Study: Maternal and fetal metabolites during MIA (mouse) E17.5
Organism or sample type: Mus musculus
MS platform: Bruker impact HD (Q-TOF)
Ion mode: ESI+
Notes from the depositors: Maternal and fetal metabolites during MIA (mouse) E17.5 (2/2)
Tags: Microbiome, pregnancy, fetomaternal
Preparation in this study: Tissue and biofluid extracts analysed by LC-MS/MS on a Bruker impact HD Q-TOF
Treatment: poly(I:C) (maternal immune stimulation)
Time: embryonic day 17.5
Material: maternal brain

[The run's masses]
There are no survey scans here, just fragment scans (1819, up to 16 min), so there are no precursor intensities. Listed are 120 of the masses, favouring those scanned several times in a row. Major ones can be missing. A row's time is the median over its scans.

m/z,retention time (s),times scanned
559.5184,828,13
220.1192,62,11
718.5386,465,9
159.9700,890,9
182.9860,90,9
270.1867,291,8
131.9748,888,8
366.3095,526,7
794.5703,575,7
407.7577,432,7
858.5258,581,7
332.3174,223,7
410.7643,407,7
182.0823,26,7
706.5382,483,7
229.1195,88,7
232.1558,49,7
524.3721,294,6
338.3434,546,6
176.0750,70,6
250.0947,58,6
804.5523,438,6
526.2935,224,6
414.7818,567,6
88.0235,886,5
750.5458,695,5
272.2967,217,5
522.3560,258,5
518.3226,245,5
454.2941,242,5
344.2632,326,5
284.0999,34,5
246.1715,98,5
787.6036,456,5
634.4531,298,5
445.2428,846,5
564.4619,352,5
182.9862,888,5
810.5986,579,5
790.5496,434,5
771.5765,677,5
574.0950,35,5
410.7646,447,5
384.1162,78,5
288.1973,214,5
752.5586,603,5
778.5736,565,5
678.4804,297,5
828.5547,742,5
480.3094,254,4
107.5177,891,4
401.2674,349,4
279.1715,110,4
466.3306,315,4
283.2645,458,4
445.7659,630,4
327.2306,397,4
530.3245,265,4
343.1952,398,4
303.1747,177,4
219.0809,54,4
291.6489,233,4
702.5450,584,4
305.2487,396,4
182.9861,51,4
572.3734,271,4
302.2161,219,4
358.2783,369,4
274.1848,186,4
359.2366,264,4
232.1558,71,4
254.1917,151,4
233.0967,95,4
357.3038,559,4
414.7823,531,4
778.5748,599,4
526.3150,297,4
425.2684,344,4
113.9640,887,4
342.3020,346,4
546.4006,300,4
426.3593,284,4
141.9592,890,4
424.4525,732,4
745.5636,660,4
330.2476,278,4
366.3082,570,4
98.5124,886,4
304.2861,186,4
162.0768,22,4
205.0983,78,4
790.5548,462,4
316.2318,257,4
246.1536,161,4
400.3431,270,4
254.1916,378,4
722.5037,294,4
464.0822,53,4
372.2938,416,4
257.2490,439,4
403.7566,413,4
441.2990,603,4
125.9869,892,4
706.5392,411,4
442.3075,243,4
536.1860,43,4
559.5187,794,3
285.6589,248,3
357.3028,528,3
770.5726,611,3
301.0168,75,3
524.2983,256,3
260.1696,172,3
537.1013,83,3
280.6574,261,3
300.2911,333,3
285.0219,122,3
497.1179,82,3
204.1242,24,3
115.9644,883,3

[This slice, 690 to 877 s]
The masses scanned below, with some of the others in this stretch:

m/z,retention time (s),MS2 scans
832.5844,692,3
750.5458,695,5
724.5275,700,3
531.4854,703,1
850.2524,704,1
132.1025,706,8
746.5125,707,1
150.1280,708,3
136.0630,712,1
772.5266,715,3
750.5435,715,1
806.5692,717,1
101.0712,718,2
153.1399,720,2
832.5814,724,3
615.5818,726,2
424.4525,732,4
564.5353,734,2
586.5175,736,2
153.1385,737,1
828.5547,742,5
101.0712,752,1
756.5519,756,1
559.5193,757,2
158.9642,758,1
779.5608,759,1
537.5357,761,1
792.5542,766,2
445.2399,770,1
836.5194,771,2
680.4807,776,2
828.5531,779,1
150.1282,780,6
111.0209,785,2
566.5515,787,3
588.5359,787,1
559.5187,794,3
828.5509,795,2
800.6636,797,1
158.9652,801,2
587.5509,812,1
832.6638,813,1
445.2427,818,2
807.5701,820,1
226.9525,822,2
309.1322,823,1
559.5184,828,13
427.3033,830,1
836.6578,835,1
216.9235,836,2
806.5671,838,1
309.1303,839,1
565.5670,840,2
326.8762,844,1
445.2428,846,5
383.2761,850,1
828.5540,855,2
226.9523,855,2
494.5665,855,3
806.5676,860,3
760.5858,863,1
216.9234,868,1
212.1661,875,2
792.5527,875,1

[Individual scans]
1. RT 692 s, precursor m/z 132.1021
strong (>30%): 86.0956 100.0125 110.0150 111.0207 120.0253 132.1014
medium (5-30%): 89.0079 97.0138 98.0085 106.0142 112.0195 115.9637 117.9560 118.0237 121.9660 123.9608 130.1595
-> Ion formula C6H14NO2+; adduct and structure open. A better scan would help confirm this. Some main peaks are unassigned, so the spectrum may be mixed.

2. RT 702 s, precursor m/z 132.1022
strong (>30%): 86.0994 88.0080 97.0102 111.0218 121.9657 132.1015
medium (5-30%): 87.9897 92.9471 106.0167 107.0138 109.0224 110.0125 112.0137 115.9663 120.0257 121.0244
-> Ion formula C6H14NO2+; adduct and structure open. Some main peaks are unassigned, so the spectrum may be mixed.

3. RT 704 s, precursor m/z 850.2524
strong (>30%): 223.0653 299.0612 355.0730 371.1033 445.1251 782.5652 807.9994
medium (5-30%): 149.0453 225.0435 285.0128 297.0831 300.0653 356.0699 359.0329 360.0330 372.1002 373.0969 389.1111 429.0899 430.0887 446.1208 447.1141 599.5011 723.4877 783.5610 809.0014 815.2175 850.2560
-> Likely siloxane background ion. A better scan would help confirm this. Confidence 0.93.

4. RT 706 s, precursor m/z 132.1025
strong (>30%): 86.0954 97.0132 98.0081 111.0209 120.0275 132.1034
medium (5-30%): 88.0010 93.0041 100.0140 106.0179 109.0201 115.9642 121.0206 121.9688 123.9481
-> Ion formula C6H14NO2+; adduct and structure open. Some main peaks are unassigned, so the spectrum may be mixed.

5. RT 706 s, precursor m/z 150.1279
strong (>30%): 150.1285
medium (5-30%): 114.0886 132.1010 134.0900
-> Tentative composition C10H16N+.

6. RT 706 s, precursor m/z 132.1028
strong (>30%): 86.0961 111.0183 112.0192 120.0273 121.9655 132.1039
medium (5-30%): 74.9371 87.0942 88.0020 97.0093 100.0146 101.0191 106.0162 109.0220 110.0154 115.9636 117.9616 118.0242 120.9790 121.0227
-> Neutral losses: CH2O2 to 86.0961. Low-mass fragments fit 86.0961 C5H12N+.

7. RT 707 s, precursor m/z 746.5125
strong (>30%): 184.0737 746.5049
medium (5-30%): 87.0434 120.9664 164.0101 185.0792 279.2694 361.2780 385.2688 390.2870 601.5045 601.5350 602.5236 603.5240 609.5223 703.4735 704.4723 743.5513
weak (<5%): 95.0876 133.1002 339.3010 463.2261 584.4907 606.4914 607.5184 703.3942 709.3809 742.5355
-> Tentative composition C41H74NNaO7P+. Confidence 0.59.
Peak assignments: m/z 87.0434 C4H7O2+; m/z 279.2694 C19H35O+; m/z 361.2780 C26H35N+•; m/z 606.4914 C40H64NO3+; m/z 609.5223 C39H70NaO3+; m/z 746.5049 precursor

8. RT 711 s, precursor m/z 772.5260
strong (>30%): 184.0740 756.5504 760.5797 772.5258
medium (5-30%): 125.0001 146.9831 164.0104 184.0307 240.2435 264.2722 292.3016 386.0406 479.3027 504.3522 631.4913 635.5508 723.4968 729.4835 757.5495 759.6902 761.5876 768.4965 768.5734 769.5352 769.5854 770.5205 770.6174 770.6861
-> Ion formula C43H76NNaO7P+; adduct and structure open. Confidence 0.96. Likely class: Glycerophospholipids. Another ion of the same compound would help confirm this.
Peak assignments: m/z 146.9831 C4H4O4P+; m/z 292.3016 C20H38N+; m/z 635.5508 C40H76O3P+; m/z 729.4835 C41H71NaO7P+ loss of C2H5N; m/z 772.5258 precursor

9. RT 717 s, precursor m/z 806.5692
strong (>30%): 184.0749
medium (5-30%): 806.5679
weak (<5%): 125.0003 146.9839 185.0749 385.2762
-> Likely formula C46H80NO8P ([M+H]+, ion C46H81NO8P+). Confidence 0.93. Likely class: Glycerophospholipids.
Peak assignments: m/z 184.0749 C12H10NO+; m/z 806.5679 precursor

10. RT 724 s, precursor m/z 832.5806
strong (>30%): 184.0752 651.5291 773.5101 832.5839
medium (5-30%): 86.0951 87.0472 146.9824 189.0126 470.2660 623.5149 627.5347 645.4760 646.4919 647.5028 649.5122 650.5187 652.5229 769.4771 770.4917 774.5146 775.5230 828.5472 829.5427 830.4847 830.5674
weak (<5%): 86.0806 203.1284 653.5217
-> Likely formula C48H82NO8P ([M+H]+, ion C48H83NO8P+). Confidence 0.82. Likely class: Glycerophospholipids. A better scan would help confirm this.
Peak assignments: m/z 184.0752 C12H10NO+; m/z 203.1284 C10H19O4+; m/z 470.2660 C24H41NO6P+; m/z 627.5347 C41H71O4+; m/z 773.5101 C45H74O8P+ loss of C3H9N; m/z 774.5146 C45H75O8P+•; m/z 775.5230 C45H76O8P+ loss of C3H7N; m/z 832.5839 precursor

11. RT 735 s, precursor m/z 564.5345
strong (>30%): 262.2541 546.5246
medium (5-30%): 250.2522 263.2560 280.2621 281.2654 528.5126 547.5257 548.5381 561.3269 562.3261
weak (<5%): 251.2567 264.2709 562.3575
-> Likely formula C36H69NO3 ([M+H]+, ion C36H70NO3+). Confidence 1.00. Likely class: Sphingolipids.
Peak assignments: m/z 250.2522 C17H32N+; m/z 262.2541 C18H32N+; m/z 280.2621 C18H34NO+; m/z 528.5126 C36H66NO+ loss of 2 H2O; m/z 546.5246 C36H68NO2+ loss of H2O

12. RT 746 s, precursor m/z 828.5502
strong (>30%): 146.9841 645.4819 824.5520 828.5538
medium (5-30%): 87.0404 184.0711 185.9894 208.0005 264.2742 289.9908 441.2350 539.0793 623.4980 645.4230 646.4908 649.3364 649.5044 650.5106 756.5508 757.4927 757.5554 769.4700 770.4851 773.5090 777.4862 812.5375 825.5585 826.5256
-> Tentatively the lipid PC O-38:7;O (C46H80NO8P, [M+Na]+). Confidence 0.58.
Peak assignments: m/z 146.9841 C4H4O4P+; m/z 645.4230 C36H63NaO6P+; m/z 770.4851 C43H72NaO8P+•; m/z 828.5538 precursor

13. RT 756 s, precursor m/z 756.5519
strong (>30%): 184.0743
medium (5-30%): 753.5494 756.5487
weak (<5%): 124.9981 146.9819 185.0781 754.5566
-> Likely formula C42H78NO8P ([M+H]+, ion C42H79NO8P+). Confidence 0.97. Likely class: Glycerophospholipids.
Peak assignments: m/z 184.0743 C5H15NO4P+; m/z 756.5487 precursor

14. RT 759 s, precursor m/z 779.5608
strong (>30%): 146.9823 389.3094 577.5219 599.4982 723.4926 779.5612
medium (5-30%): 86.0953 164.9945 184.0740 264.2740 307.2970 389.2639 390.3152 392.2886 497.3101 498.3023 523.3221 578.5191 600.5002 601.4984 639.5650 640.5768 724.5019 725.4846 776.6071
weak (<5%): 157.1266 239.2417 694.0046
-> Neutral losses: C6H12O6 to 599.4982. Low-mass fragments fit 86.0953 C5H12N+.

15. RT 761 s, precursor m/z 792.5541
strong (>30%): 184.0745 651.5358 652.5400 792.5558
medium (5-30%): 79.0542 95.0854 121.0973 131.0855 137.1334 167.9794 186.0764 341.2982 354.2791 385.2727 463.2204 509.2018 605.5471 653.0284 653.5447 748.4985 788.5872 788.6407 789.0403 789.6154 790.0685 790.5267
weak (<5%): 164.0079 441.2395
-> Ion formula C45H79NO8P+; adduct and structure open. Confidence 1.00. Likely class: Glycerophospholipids.
Peak assignments: m/z 79.0542 C6H7+; m/z 95.0854 C7H11+; m/z 131.0855 C10H11+; m/z 137.1334 C10H17+; m/z 441.2395 C23H38O6P+; m/z 605.5471 C39H73O4+; m/z 651.5358 C43H71O4+; m/z 792.5558 precursor

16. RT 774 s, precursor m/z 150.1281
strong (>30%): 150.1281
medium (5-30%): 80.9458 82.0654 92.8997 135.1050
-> Ion formula C10H16N+; adduct and structure open. Confidence 0.97.
Peak assignments: m/z 82.0654 C5H8N+ loss of C5H8; m/z 135.1050 C9H13N+•; m/z 150.1281 precursor

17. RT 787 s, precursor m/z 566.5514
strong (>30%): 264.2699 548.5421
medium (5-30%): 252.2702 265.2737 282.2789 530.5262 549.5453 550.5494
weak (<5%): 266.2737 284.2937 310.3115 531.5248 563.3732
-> ceramide; Cer 18:1;O2/18:0; C36H71NO3; [M+H]+.
Peak assignments: m/z 252.2702 C17H34N+; m/z 264.2699 C18H34N+; m/z 282.2789 C18H36NO+; m/z 530.5262 C36H68NO+ loss of 2 H2O; m/z 548.5421 C36H70NO2+ loss of H2O

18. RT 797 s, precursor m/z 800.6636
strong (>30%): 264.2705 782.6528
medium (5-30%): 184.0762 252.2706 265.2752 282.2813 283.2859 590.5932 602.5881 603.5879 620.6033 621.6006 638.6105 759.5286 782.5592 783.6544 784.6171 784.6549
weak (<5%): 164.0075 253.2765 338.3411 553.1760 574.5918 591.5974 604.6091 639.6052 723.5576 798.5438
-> Likely formula C46H89NO9 ([M+H]+, ion C46H90NO9+). Confidence 0.97.
Peak assignments: m/z 184.0762 C12H10NO+; m/z 264.2705 C18H34N+; m/z 602.5881 C40H76NO2+; m/z 603.5879 C44H75+; m/z 621.6006 C44H77O+; m/z 638.6105 C40H80NO4+; m/z 782.6528 C46H88NO8+ loss of H2O

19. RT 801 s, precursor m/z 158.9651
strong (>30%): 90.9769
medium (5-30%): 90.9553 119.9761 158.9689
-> Likely salt cluster ion. A better scan would help confirm this. Confidence 0.87.

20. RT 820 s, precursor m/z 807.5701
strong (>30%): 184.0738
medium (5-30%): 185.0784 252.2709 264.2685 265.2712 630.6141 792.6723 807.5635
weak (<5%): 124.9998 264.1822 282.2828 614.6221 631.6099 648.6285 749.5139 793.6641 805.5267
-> Tentative composition C46H81NO8P+. The selected precursor is its M+1 isotope peak. Confidence 0.51.

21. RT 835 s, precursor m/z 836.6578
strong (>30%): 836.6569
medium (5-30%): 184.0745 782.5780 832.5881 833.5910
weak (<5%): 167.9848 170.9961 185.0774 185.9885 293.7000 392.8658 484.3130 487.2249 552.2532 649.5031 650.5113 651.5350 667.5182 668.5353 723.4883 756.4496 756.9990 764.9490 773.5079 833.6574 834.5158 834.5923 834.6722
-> Formula only (level 4): ion C49H91NO7P+; adduct uncertain.
Peak assignments: m/z 650.5113 C35H73NO7P+; m/z 668.5353 C39H75NO5P+; m/z 836.6569 precursor

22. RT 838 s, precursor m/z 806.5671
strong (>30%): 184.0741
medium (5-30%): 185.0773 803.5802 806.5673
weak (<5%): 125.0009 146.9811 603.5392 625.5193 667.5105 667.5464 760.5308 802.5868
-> Likely the lipid PC 38:6 (C46H80NO8P, [M+H]+). Confidence 0.74.
Peak assignments: m/z 184.0741 C5H15NO4P+; m/z 760.5308 C44H75NO7P+ loss of C2H6O; m/z 806.5673 precursor

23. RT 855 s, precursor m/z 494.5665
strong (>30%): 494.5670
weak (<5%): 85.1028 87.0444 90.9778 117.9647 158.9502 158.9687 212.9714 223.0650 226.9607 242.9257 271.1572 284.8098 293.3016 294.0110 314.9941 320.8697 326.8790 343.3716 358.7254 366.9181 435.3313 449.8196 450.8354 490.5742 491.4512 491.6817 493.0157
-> Tentative composition C34H72N+.

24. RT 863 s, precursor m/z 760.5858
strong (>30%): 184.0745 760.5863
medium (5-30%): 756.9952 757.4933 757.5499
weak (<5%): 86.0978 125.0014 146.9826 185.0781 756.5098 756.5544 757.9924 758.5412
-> Likely formula C42H82NO8P ([M+H]+, ion C42H83NO8P+). Confidence 0.83. Likely class: Glycerophospholipids. A better scan would help confirm this.

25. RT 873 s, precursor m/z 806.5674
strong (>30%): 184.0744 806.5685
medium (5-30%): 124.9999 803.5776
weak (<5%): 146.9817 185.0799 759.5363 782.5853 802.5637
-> Likely formula C46H80NO8P ([M+H]+, ion C46H81NO8P+). Confidence 0.91. Likely class: Glycerophospholipids.
Peak assignments: m/z 124.9999 C2H6O4P+; m/z 806.5685 precursor

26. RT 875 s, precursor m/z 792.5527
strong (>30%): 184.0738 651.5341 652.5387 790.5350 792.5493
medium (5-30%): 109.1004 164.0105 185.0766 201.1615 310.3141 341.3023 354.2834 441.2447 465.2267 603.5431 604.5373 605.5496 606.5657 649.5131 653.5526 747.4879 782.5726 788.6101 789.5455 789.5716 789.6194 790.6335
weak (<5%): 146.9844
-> Tentative composition C45H79NO8P+. Confidence 0.87. Likely class: Glycerophospholipids.
Peak assignments: m/z 109.1004 C8H13+; m/z 146.9844 C4H4O4P+; m/z 164.0105 C4H7NO4P+; m/z 184.0738 C5H15NO4P+; m/z 605.5496 C39H73O4+; m/z 651.5341 C43H71O4+; m/z 653.5526 C43H73O4+; m/z 792.5493 precursor

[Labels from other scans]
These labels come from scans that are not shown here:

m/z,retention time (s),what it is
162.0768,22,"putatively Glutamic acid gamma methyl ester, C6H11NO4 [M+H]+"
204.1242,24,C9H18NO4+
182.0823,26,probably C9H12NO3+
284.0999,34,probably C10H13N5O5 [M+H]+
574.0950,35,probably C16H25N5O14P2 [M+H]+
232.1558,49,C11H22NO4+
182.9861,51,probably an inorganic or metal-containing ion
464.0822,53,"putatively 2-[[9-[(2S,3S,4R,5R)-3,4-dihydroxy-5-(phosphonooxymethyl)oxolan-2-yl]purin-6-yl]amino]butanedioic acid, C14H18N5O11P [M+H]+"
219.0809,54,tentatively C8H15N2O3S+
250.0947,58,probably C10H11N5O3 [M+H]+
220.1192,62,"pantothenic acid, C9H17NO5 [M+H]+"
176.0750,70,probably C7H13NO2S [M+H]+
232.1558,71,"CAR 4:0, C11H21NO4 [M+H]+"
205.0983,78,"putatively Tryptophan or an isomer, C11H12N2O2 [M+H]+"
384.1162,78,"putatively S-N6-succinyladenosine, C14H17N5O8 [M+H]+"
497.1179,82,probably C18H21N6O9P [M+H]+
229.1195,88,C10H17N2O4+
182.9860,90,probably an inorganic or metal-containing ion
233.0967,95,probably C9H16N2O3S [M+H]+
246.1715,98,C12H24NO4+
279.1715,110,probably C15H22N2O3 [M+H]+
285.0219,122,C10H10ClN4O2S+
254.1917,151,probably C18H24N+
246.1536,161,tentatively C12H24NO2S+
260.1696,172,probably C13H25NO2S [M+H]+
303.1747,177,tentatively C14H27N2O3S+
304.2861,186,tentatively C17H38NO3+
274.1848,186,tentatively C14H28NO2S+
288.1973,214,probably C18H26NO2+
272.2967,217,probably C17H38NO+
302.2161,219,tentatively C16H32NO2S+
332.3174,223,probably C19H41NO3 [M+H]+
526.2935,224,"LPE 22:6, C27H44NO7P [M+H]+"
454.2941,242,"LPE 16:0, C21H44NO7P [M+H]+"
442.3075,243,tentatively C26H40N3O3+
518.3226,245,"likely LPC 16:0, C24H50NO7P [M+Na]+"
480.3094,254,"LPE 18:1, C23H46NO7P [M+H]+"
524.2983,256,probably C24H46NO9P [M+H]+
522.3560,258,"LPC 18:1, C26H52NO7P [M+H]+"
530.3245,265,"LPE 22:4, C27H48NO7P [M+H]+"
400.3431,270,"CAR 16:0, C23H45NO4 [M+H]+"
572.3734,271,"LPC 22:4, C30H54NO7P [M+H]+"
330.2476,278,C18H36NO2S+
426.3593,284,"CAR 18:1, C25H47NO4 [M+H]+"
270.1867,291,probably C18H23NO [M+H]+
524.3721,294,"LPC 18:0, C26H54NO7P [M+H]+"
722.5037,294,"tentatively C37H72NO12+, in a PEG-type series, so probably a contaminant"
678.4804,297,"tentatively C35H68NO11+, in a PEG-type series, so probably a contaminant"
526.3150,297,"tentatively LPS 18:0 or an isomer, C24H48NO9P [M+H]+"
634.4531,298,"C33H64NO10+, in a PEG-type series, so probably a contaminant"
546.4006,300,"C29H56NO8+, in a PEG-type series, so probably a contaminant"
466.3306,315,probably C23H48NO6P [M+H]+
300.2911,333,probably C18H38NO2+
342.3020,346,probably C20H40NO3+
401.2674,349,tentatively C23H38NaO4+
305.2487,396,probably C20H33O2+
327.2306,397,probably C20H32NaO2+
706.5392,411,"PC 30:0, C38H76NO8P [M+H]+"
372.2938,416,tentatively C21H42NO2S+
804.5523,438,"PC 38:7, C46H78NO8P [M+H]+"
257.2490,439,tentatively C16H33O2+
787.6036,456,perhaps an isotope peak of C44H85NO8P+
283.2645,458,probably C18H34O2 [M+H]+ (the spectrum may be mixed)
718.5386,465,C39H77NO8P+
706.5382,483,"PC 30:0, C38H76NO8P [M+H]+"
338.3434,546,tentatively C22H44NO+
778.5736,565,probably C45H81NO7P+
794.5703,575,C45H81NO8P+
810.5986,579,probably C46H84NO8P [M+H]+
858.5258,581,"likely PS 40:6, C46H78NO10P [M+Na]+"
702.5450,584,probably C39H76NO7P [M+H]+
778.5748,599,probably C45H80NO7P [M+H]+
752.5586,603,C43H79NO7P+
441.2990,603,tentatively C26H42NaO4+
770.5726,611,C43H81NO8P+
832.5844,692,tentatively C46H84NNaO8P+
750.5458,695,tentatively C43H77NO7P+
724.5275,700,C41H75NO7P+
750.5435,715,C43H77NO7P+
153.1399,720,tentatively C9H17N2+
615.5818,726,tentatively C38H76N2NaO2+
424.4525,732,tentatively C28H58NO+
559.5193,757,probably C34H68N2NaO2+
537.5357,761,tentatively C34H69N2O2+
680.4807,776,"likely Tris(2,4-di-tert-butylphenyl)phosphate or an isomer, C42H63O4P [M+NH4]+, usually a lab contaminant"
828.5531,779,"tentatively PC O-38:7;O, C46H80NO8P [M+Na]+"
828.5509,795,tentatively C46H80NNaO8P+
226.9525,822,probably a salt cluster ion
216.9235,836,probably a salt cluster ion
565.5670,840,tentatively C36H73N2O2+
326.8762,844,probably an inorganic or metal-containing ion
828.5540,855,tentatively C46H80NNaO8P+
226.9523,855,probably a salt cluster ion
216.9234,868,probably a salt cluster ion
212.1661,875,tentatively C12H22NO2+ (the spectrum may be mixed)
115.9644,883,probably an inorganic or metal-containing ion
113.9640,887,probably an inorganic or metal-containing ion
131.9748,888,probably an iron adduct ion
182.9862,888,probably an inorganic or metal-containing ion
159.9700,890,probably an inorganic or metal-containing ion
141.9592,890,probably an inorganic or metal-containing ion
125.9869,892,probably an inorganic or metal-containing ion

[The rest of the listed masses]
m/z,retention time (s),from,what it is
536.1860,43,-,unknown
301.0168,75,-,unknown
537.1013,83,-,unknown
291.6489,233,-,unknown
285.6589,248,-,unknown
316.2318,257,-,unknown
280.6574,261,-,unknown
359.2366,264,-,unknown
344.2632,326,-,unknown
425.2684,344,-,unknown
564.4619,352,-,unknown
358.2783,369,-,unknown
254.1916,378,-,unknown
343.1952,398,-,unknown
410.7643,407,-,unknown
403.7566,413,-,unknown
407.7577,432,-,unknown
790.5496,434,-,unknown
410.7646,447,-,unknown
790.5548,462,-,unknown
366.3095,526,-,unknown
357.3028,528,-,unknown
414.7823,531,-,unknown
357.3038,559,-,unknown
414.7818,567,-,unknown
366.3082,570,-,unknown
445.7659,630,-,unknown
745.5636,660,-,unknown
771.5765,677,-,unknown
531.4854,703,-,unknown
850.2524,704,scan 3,probably a siloxane background ion
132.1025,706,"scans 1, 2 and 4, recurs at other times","probably C6H14NO2+ (the spectrum may be mixed) (perhaps background, or a peak's tail)"
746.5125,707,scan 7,tentatively C41H74NNaO7P+
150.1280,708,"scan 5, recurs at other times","tentatively C10H16N+ (perhaps background, or a peak's tail)"
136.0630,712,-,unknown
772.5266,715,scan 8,probably C43H76NNaO7P+
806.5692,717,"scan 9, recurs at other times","probably C46H80NO8P [M+H]+ (perhaps background, or a peak's tail)"
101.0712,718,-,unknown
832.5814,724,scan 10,probably C48H82NO8P [M+H]+
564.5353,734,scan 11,probably C36H69NO3 [M+H]+
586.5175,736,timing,probably [M+Na]+ of the molecule that gives 564.5353 (C36H69NO3)
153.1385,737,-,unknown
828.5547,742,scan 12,"tentatively PC O-38:7;O, C46H80NO8P [M+Na]+"
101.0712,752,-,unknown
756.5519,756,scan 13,probably C42H78NO8P [M+H]+
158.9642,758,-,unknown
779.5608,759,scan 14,unknown
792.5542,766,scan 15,C45H79NO8P+
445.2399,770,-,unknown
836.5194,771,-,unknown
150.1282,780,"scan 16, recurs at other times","C10H16N+ (perhaps background, or a peak's tail)"
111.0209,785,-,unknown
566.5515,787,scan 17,"Cer 18:1;O2/18:0, C36H71NO3 [M+H]+"
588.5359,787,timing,probably [M+Na]+ of the molecule that gives 566.5515 (Cer 18:1;O2/18:0)
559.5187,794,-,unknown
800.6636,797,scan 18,probably C46H89NO9 [M+H]+
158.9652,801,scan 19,probably a salt cluster ion
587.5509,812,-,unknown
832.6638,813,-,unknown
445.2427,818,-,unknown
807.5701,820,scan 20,perhaps an isotope peak of C46H81NO8P+
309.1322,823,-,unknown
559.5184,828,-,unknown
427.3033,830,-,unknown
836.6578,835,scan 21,C49H91NO7P+
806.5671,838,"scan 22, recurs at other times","likely PC 38:6, C46H80NO8P [M+H]+ (perhaps background, or a peak's tail)"
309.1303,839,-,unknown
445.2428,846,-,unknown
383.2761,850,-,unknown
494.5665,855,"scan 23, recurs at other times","tentatively C34H72N+ (perhaps background, or a peak's tail)"
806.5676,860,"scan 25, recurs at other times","probably C46H80NO8P [M+H]+ (perhaps background, or a peak's tail)"
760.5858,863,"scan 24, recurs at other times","probably C42H82NO8P [M+H]+ (perhaps background, or a peak's tail)"
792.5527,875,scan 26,tentatively C45H79NO8P+
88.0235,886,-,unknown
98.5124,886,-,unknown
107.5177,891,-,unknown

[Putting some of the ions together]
- At 734 s, 2 masses probably come from one molecule, C36H69NO3: 564.5353 [M+H]+ and 586.5175 [M+Na]+.
- At 787 s, 2 masses probably come from one molecule, Cer 18:1;O2/18:0 (C36H71NO3): 566.5515 [M+H]+ and 588.5359 [M+Na]+.